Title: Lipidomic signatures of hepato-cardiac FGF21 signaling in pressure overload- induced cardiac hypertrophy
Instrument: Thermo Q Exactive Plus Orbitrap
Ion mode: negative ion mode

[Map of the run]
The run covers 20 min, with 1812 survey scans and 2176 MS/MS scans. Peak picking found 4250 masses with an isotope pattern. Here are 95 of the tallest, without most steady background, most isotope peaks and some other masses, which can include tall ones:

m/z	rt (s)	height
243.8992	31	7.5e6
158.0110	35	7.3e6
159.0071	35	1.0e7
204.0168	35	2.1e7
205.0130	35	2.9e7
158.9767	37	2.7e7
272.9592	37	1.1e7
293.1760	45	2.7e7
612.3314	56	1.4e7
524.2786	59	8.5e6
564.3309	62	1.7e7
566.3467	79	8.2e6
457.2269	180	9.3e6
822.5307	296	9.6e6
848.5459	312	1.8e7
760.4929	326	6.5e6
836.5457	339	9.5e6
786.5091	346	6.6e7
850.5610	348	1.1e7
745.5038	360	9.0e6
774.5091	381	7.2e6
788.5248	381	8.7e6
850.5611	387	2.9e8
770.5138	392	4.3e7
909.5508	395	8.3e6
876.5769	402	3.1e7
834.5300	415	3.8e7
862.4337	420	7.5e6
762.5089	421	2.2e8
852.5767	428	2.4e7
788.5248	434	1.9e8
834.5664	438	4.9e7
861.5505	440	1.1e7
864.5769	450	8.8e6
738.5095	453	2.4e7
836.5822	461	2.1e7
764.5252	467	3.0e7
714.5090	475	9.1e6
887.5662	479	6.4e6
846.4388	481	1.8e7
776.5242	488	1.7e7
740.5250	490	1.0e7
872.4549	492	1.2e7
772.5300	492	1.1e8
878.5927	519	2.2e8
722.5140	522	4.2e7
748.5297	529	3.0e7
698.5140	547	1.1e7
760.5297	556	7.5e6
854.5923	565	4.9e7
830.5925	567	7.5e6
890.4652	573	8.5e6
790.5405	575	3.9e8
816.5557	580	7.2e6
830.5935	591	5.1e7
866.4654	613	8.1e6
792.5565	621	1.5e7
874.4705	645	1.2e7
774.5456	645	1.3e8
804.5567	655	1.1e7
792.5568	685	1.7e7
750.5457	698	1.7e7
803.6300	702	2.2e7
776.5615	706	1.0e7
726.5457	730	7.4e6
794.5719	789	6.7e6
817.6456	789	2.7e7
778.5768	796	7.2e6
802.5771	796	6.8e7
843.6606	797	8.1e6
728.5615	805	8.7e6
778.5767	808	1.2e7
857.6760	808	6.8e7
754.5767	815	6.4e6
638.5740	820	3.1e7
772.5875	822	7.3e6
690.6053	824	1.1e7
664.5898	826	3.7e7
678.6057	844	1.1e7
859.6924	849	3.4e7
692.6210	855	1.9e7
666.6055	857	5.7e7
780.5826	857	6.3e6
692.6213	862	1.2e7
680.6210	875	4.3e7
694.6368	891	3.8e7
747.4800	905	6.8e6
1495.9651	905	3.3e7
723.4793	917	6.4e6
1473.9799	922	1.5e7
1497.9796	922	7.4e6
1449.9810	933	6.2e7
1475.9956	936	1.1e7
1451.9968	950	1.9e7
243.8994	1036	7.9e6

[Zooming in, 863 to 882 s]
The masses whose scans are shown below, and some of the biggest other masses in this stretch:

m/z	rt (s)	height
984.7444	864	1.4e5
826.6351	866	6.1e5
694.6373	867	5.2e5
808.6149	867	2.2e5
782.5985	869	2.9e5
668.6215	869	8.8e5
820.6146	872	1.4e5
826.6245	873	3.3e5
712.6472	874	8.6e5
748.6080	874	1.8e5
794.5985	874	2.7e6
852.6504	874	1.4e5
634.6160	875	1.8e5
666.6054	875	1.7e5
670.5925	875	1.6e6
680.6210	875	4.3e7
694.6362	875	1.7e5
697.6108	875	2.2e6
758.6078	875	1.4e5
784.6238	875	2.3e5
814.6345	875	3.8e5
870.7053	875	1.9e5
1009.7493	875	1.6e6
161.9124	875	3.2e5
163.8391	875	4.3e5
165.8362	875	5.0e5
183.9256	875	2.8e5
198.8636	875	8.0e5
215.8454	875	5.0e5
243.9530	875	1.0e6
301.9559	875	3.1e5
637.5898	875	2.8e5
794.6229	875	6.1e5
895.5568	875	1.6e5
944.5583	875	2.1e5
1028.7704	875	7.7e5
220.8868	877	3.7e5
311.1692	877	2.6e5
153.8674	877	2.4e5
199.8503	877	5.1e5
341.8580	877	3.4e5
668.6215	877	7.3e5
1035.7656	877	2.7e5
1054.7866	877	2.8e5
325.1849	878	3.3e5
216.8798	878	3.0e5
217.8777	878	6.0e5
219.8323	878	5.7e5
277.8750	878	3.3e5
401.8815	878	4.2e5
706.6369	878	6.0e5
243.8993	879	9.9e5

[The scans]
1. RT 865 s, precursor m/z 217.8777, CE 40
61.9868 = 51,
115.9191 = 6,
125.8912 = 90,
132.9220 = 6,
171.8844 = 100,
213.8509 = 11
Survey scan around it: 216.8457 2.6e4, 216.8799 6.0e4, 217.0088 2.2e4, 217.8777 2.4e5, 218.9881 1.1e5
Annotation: Reads as inorganic or metal-containing ion.

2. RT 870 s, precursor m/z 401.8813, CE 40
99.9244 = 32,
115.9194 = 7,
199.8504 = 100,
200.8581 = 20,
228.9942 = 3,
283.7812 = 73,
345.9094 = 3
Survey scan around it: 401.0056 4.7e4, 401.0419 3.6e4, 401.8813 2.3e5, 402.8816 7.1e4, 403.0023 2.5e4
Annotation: Reads as inorganic or metal-containing ion.

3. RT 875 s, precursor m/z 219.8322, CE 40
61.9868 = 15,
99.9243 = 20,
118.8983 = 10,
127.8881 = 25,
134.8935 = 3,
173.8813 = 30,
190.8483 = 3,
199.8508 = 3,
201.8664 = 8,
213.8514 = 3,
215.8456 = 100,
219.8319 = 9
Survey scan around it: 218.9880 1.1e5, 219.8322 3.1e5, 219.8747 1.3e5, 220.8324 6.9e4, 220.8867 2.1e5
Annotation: Reads as inorganic or metal-containing ion.

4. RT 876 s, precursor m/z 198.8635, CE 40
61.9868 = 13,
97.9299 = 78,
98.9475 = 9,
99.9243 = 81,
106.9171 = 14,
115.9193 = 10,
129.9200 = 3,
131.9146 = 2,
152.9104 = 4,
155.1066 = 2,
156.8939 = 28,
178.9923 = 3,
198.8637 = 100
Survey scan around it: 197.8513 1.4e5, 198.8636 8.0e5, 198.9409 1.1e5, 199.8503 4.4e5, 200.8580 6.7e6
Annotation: Reads as inorganic or metal-containing ion.

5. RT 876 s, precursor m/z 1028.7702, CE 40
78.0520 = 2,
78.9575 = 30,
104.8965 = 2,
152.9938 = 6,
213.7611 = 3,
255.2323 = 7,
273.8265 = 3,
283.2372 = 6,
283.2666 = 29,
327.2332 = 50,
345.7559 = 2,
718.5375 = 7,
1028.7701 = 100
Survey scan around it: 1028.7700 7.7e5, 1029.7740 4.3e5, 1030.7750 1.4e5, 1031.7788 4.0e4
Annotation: Ion C61H107NO9P-, likely [M-H]- of C61H108NO9P; structure open.

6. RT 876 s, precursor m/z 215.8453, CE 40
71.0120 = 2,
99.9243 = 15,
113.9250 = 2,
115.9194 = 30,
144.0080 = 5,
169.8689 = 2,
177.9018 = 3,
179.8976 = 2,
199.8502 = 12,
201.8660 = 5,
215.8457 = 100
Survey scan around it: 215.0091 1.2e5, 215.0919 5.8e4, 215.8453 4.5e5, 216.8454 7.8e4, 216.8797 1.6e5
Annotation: Reads as inorganic or metal-containing ion.

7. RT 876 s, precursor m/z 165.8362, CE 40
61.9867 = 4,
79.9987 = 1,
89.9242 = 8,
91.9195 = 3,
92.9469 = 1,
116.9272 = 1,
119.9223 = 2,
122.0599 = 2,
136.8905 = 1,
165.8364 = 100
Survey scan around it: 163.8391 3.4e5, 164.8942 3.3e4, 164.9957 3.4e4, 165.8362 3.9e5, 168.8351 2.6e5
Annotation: Reads as inorganic or metal-containing ion.

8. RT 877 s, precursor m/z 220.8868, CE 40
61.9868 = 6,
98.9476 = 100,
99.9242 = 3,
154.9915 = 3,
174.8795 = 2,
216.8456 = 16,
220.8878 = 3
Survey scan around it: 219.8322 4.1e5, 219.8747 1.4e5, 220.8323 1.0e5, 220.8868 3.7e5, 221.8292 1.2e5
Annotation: Reads as inorganic or metal-containing ion.

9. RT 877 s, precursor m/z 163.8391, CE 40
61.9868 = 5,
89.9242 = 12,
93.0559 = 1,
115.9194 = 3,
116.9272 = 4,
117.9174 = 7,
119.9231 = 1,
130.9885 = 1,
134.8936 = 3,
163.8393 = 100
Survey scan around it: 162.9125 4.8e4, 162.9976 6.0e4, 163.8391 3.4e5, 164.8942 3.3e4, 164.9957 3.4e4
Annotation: Reads as inorganic or metal-containing ion.

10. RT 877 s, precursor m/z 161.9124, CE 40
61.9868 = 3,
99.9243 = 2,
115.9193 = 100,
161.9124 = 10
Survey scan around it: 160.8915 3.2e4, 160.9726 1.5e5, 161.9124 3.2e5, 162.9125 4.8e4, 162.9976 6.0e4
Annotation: Reads as inorganic or metal-containing ion.

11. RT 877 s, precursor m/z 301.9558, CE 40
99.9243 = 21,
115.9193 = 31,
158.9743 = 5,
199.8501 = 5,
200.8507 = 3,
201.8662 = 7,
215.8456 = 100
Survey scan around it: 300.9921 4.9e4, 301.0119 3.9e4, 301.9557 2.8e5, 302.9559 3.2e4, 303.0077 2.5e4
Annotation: Reads as inorganic or metal-containing ion.

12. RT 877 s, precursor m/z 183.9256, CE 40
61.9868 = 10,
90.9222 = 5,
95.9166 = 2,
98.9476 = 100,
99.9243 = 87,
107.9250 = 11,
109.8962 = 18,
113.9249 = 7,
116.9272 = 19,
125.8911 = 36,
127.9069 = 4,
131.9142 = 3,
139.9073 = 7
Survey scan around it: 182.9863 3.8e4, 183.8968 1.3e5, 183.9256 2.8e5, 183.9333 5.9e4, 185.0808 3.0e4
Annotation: Reads as inorganic or metal-containing ion.

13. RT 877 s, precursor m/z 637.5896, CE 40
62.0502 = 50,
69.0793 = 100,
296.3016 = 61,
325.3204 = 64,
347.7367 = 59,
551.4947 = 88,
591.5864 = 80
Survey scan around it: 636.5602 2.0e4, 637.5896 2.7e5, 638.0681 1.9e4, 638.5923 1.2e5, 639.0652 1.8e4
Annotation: Ion formula probably C39H77N2O4-. Some main peaks are unassigned, so the spectrum may be mixed.

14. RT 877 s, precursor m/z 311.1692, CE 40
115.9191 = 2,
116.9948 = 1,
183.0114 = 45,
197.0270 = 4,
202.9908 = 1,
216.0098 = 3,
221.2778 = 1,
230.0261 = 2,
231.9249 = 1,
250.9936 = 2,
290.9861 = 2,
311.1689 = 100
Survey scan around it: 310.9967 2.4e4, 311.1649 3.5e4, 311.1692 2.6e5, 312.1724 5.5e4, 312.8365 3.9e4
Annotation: Ion formula probably C17H27O3S-. The call may need more than this one scan.
Peaks: m/z 183.0114 C8H7O3S-; m/z 197.0270 C9H9O3S-; m/z 311.1689 precursor
Possible structures for C17H28O3S [M-H]- (probability): C11-LAS, CCCCCCC(CCCC)c1ccc(S(=O)(=O)O)cc1 (5%); 4-undecan-3-ylbenzenesulfonic acid, CCCCCCCCC(CC)c1ccc(S(=O)(=O)O)cc1 (4%); 4-undecan-2-ylbenzenesulfonic acid, CCCCCCCCCC(C)c1ccc(S(=O)(=O)O)cc1 (3%); something else (88%)

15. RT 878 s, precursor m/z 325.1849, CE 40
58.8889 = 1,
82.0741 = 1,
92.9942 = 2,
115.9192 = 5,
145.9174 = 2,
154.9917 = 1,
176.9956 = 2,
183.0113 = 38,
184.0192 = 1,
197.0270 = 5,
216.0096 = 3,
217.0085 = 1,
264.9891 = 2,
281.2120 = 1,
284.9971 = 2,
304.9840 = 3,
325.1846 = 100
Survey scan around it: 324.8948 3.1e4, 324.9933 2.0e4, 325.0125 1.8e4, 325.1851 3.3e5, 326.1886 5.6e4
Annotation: Ion C18H29O3S-, likely [M-H]- of C18H30O3S; structure open. Class: Benzene and substituted derivatives.
Peaks: m/z 183.0113 C8H7O3S-; m/z 197.0270 C9H9O3S-; m/z 325.1846 precursor
Possible structures for C18H30O3S [M-H]- (probability): 4-dodecan-3-ylbenzenesulfonic acid, CCCCCCCCCC(CC)c1ccc(S(=O)(=O)O)cc1 (18%); 4-dodecan-6-ylbenzenesulfonic acid, CCCCCCC(CCCCC)c1ccc(S(=O)(=O)O)cc1 (7%); 3-dodecan-3-ylbenzenesulfonic acid, CCCCCCCCCC(CC)c1cccc(S(=O)(=O)O)c1 (5%); 4-dodecan-2-ylbenzenesulfonic acid, CCCCCCCCCCC(C)c1ccc(S(=O)(=O)O)cc1 (5%); something else (65%)

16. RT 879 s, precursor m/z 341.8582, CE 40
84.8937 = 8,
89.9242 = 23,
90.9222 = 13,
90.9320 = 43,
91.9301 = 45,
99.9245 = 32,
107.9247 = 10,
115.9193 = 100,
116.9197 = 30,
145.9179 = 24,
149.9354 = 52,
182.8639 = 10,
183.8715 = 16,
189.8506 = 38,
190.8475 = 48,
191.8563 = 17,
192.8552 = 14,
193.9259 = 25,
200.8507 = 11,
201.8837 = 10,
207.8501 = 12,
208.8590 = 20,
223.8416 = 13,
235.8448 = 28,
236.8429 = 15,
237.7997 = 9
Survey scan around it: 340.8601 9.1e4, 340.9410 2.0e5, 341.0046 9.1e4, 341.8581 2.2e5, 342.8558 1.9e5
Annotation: Reads as inorganic or metal-containing ion.

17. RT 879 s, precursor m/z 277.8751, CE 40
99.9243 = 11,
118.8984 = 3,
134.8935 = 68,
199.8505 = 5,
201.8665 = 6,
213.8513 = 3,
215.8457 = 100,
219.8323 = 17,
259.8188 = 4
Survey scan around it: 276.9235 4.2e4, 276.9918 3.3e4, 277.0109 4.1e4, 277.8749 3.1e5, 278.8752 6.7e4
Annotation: Reads as inorganic or metal-containing ion.

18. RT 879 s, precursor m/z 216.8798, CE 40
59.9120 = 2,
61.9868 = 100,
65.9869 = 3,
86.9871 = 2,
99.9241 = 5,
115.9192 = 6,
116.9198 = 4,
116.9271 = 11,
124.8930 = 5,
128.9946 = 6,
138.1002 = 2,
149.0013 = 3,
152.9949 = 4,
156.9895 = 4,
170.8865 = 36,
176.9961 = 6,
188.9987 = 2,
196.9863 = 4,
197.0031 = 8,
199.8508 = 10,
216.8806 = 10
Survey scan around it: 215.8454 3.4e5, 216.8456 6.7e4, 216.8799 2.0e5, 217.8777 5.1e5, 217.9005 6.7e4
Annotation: Reads as inorganic or metal-containing ion.

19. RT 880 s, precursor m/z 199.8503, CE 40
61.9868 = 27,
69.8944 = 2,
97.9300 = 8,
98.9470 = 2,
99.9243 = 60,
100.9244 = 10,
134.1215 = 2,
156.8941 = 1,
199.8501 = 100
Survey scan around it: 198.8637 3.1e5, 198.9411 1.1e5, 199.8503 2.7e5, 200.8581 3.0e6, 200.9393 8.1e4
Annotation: Reads as inorganic or metal-containing ion.

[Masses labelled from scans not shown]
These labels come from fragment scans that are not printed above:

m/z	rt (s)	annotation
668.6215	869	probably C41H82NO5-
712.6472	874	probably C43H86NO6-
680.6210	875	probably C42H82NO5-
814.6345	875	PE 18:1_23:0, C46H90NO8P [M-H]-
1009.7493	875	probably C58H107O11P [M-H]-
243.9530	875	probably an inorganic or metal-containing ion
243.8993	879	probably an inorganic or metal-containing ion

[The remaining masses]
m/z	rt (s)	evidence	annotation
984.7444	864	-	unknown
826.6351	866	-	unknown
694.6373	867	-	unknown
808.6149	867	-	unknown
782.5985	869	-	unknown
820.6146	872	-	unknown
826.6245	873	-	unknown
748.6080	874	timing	probably [M+HCOO+HCOONa]- of the molecule that gives 680.6210 (C41H81NO3)
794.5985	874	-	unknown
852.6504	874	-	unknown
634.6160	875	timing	probably [M-H]- of the molecule that gives 680.6210 (C41H81NO3)
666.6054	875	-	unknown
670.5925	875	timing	probably [M+Cl]- of the molecule that gives 680.6210 (C41H81NO3)
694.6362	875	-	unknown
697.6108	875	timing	probably [M+NO3]- of the molecule that gives 680.6210 (C41H81NO3)
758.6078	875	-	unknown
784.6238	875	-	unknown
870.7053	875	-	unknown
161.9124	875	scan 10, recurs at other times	probably an inorganic or metal-containing ion (perhaps background, or a peak's tail)
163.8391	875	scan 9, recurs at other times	probably an inorganic or metal-containing ion (perhaps background, or a peak's tail)
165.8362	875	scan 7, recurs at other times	probably an inorganic or metal-containing ion (perhaps background, or a peak's tail)
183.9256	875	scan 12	probably an inorganic or metal-containing ion
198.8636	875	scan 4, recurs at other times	probably an inorganic or metal-containing ion (perhaps background, or a peak's tail)
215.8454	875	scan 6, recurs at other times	probably an inorganic or metal-containing ion (perhaps background, or a peak's tail)
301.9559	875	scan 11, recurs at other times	probably an inorganic or metal-containing ion (perhaps background, or a peak's tail)
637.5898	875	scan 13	tentatively C39H77N2O4- (the spectrum may be mixed)
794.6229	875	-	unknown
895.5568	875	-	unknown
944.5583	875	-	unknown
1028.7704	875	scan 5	probably C61H108NO9P [M-H]-
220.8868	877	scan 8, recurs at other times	probably an inorganic or metal-containing ion (perhaps background, or a peak's tail)
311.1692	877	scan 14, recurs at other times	tentatively C17H27O3S- (perhaps background, or a peak's tail)
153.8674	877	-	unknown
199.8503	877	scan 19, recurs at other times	probably an inorganic or metal-containing ion (perhaps background, or a peak's tail)
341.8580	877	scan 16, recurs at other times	probably an inorganic or metal-containing ion (perhaps background, or a peak's tail)
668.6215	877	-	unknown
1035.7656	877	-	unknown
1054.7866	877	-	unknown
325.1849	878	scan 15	probably C18H30O3S [M-H]-
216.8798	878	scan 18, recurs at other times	probably an inorganic or metal-containing ion (perhaps background, or a peak's tail)
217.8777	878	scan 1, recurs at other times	probably an inorganic or metal-containing ion (perhaps background, or a peak's tail)
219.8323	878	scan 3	probably an inorganic or metal-containing ion
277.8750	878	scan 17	probably an inorganic or metal-containing ion
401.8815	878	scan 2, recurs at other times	probably an inorganic or metal-containing ion (perhaps background, or a peak's tail)
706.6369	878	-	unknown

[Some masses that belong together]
- At 875 s, 5 masses probably come from one molecule, C41H81NO3: 680.6210 [M+HCOO]-, 634.6160 [M-H]-, 670.5925 [M+Cl]-, 697.6108 [M+NO3]- and 748.6080 [M+HCOO+HCOONa]-.